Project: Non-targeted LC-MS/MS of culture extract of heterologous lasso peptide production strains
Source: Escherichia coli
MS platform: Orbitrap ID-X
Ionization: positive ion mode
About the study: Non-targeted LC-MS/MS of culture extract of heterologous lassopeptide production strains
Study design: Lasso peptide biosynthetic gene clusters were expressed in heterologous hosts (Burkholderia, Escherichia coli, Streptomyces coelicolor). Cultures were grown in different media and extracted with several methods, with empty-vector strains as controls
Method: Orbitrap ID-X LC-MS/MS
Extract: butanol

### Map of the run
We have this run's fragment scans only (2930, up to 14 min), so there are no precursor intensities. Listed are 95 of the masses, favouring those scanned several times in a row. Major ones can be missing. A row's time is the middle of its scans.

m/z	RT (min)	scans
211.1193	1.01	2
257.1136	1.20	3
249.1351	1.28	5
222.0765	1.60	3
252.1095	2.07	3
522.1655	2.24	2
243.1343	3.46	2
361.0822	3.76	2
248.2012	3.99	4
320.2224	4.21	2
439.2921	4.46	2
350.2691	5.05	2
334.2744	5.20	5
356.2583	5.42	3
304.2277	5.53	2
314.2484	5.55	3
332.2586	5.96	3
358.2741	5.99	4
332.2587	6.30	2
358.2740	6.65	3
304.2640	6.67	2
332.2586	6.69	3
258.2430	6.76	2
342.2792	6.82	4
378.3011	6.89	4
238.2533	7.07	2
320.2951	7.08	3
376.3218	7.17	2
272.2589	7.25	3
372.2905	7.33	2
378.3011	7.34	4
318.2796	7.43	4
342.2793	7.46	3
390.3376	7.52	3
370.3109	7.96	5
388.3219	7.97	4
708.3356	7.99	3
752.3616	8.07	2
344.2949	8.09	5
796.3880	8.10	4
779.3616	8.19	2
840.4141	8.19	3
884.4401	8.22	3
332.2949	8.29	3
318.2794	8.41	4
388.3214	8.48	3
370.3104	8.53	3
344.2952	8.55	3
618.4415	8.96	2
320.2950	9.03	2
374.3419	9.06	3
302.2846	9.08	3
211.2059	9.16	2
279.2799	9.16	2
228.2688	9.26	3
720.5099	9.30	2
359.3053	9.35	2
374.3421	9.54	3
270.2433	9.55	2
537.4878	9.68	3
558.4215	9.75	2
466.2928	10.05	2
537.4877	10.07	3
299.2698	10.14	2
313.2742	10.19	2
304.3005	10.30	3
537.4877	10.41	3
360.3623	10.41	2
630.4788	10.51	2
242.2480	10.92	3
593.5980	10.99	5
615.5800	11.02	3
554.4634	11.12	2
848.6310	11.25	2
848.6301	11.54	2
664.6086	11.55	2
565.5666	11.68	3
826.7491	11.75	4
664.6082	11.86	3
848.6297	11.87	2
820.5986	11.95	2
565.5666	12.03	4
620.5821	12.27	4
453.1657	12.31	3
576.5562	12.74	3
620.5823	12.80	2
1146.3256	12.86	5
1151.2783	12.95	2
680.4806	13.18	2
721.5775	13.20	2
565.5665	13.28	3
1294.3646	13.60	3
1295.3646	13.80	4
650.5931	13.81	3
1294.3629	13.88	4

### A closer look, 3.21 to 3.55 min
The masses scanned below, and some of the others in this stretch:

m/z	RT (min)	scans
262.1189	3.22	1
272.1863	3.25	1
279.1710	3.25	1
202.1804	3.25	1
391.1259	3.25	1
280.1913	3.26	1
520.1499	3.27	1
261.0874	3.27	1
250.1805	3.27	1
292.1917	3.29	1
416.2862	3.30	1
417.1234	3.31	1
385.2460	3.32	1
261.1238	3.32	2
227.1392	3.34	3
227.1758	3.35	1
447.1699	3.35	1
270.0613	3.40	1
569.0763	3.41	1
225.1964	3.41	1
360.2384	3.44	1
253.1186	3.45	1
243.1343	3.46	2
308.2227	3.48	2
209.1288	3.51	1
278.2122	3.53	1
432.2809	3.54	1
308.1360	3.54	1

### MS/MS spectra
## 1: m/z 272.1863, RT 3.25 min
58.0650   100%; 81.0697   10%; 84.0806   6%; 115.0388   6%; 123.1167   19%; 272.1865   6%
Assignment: C14H26NO4+; most likely C14H25NO4 as [M+H]+. No structure assigned. (p = 0.98). Class: Fatty Acyls.
Possible structures for C14H25NO4 [M+H]+ (probability): COC(=O)CCC(=O)OC1CC(C)(C)NC(C)(C)C1 0.25; CC1(C)CC(OC(=O)CCCC(=O)O)CC(C)(C)N1 0.23; CC(CC(=O)OC1CC(C)(C)NC(C)(C)C1)C(=O)O 0.04; other 0.48

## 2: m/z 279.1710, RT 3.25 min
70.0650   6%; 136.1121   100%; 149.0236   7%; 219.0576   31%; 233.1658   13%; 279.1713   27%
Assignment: Assigned product ions: 149.0236 C8H5O3+, 136.1121 C9H14N+, 70.0650 C4H8N+. Best ion formula, uncertain: C15H23N2O3+. (p = 0.58)

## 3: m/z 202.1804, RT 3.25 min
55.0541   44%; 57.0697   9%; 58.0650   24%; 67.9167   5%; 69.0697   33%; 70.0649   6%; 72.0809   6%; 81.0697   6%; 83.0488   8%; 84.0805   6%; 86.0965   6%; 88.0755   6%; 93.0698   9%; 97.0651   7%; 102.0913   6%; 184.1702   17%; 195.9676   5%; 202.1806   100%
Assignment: C11H24NO2+; most likely C11H23NO2 as [M+H]+. No structure assigned. (p = 0.72).
Possible structures for C11H23NO2 [M+H]+ (probability): CN(C)CCCCCCCCC(=O)O (in silico) 0.10; other 0.90

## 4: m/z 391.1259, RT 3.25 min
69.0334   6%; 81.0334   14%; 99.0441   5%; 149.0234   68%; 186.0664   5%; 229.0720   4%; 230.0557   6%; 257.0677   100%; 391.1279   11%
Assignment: Tentative formulas, best first: C17H19N4O7+ 0.23. By mass alone: 81.0334 C5H5O+, 69.0334 C4H5O+.

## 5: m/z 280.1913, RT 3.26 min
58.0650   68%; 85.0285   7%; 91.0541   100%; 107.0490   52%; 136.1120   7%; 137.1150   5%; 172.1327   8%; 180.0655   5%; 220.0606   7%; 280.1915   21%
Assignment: Best ion formula, uncertain: C16H26NO3+. (p = 0.77)

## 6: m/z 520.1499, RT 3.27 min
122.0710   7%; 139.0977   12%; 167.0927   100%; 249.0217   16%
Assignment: Tentative formulas, best first: C22H26N5O8S+ 0.20. By mass alone: 167.0927 C7H11N4O+, 139.0977 C6H11N4+, 122.0710 C6H8N3+.

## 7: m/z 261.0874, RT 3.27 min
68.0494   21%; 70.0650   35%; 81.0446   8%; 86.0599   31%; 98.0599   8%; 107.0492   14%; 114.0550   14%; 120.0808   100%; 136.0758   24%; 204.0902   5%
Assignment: Fragment formulas: 136.0758 C8H10NO+, 120.0808 C8H10N+, 86.0599 C4H8NO+, 70.0650 C4H8N+. C13H13N2O4+; most likely C13H12N2O4 as [M+H]+. No structure assigned. (p = 0.82)

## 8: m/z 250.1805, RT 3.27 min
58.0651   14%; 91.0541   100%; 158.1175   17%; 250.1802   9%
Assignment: C15H24NO2+; most likely C15H24NO2 as [M]+. No structure assigned. (p = 0.91). Class: Benzene and substituted derivatives.
Possible structures for C15H24NO2 [M]+ (probability): C[N+](C)(CCCCCC(=O)O)Cc1ccccc1 (in silico) 0.23; other 0.77

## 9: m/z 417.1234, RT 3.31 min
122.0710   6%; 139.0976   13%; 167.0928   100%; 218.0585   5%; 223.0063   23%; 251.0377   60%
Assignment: Tentative formulas, best first: C19H21N4O5S+ 0.76. Top candidate: [M+H]+ of C19H20N4O5S. If C19H21N4O5S+: peaks explained: 167.0928 C7H11N4O+, 139.0976 C6H11N4+, 122.0710 C6H8N3+.

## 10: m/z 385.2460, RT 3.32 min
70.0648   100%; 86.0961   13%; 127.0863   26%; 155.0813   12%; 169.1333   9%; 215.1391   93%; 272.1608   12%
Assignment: Assigned ions: 215.1391 C10H19N2O3+, 127.0863 C6H11N2O+, 86.0961 C5H12N+, 70.0648 C4H8N+. C18H33N4O5+; most likely C18H32N4O5 as [M+H]+. No structure assigned. (p = 0.99). Class: Polypeptides.
Possible structures for C18H32N4O5 [M+H]+ (probability): CC(C)CC(N)C(=O)NCC(=O)N1CCCC1C(=O)NC(C(=O)O)C(C)C (in silico) 0.11; CCC(C)C(N)C(=O)NCC(=O)N1CCCC1C(=O)NC(C(=O)O)C(C)C (in silico) 0.09; other 0.80

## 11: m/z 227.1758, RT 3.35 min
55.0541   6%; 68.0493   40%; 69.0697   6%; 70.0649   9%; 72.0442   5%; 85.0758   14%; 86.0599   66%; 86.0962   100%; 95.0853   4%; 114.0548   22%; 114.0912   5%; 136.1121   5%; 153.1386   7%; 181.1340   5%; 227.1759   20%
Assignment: Peaks explained: 114.0548 C5H8NO2+, 86.0962 C5H12N+, 86.0599 C4H8NO+, 68.0493 C4H6N+. C12H23N2O2+; most likely C12H22N2O2 as [M+H]+. No structure assigned. (p = 0.89). Class: Carboxylic acids and derivatives.
Possible structures for C12H22N2O2 [M+H]+ (probability): Cyclo(L-leucyl-leucyl), CC(C)CC1NC(=O)C(CC(C)C)NC1=O 0.29; Cyclo-(Leu-Ile), CCC(C)C1N=C(O)C(CC(C)C)N=C1O 0.04; other 0.67

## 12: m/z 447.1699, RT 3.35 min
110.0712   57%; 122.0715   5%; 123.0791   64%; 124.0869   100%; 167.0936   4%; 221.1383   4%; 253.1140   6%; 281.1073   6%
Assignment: Tentative formulas, best first: C21H27N4O5S+ 0.53. Top candidate: [M+H]+ of C21H26N4O5S. By mass alone: 124.0869 C6H10N3+, 122.0715 C6H8N3+, 110.0712 C5H8N3+.

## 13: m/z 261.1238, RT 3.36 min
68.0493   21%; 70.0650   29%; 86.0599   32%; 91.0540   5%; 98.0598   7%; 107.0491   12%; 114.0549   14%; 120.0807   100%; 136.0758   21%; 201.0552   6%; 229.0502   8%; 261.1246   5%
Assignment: Peaks explained: 120.0807 C8H10N+, 86.0599 C4H8NO+, 70.0650 C4H8N+, 68.0493 C4H6N+. C14H17N2O3+; most likely C14H16N2O3 as [M+H]+. No structure assigned. (p = 0.93) Class: Carboxylic acids and derivatives.

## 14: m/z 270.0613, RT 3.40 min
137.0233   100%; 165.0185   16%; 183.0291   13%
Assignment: Assigned product ions: 183.0291 C8H7O5+, 165.0185 C8H5O4+, 137.0233 C7H5O3+. Ion formula C11H12NO7+; adduct and structure open. (p = 0.97)

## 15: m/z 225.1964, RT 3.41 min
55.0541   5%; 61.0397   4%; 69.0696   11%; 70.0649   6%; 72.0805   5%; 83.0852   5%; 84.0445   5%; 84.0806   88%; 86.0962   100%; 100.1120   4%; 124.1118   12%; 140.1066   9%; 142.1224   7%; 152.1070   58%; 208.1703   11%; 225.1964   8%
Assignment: C13H25N2O+; most likely C13H24N2O as [M+H]+. No structure assigned. (p = 0.90)

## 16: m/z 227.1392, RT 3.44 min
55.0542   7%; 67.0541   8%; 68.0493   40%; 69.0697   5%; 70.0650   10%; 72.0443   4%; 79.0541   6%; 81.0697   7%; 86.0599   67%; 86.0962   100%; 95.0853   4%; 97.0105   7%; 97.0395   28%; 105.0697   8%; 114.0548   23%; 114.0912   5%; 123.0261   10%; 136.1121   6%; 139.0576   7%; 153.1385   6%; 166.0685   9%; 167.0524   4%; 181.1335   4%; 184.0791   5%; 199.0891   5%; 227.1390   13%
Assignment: Fragments: 114.0548 C5H8NO2+, 97.0395 C4H5N2O+, 86.0962 C5H12N+, 86.0599 C4H8NO+, 70.0650 C4H8N+, 68.0493 C4H6N+. C11H19N2O3+; most likely C11H18N2O3 as [M+H]+. No structure assigned. (p = 0.99). Class: Carboxylic acids and derivatives.
Possible structures for C11H18N2O3 [M+H]+ (probability): CC(C)CC1NC(=O)C2C(O)CCN2C1=O 0.12; cyclo(L-Leu-L-4-Hyp), CC(C)CC1NC(=O)C2CC(O)CN2C1=O 0.05; other 0.83

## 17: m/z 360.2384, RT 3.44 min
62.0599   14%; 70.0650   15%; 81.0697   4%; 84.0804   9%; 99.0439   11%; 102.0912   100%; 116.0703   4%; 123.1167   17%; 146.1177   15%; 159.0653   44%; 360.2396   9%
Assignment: Ion formula C18H34NO6+; adduct and structure open. (p = 0.99)

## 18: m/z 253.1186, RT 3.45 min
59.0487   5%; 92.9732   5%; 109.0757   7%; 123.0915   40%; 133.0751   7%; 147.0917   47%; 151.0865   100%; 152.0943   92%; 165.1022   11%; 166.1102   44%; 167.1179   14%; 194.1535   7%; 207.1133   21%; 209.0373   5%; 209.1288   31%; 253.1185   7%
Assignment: C12H17N2O4+; most likely C12H16N2O4 as [M+H]+. No structure assigned. (p = 0.88)

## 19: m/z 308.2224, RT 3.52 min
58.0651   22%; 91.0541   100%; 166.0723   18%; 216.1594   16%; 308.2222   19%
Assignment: Fragment formulas: 216.1594 C11H22NO3+, 91.0541 C7H7+, 58.0651 C3H8N+. Best ion formula, uncertain: C18H30NO3+. (p = 0.61)

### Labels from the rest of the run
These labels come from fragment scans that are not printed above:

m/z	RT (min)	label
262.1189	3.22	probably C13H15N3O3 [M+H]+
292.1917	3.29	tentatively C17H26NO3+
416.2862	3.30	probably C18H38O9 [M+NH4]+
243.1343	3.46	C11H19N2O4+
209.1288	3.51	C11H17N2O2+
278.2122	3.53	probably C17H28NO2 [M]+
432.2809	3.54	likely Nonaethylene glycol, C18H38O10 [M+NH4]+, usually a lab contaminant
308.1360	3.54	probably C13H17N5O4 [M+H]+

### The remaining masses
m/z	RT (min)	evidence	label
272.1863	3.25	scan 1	probably C14H25NO4 [M+H]+
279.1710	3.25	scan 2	tentatively C15H23N2O3+
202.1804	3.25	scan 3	probably C11H23NO2 [M+H]+
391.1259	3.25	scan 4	unlabelled
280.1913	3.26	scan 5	tentatively C16H26NO3+
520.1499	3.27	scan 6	unlabelled
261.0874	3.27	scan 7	probably C13H12N2O4 [M+H]+
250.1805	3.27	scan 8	probably C15H24NO2 [M]+
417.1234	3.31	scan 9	unlabelled
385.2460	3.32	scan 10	probably C18H32N4O5 [M+H]+
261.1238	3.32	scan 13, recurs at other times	probably C14H16N2O3 [M+H]+ (perhaps background, or a peak's tail)
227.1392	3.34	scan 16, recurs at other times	probably C11H18N2O3 [M+H]+ (perhaps background, or a peak's tail)
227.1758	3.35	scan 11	probably C12H22N2O2 [M+H]+
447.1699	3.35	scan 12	unlabelled
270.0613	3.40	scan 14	C11H12NO7+
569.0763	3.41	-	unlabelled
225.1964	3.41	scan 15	probably C13H24N2O [M+H]+
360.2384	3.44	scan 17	C18H34NO6+
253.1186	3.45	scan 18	probably C12H16N2O4 [M+H]+
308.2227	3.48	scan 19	tentatively C18H30NO3+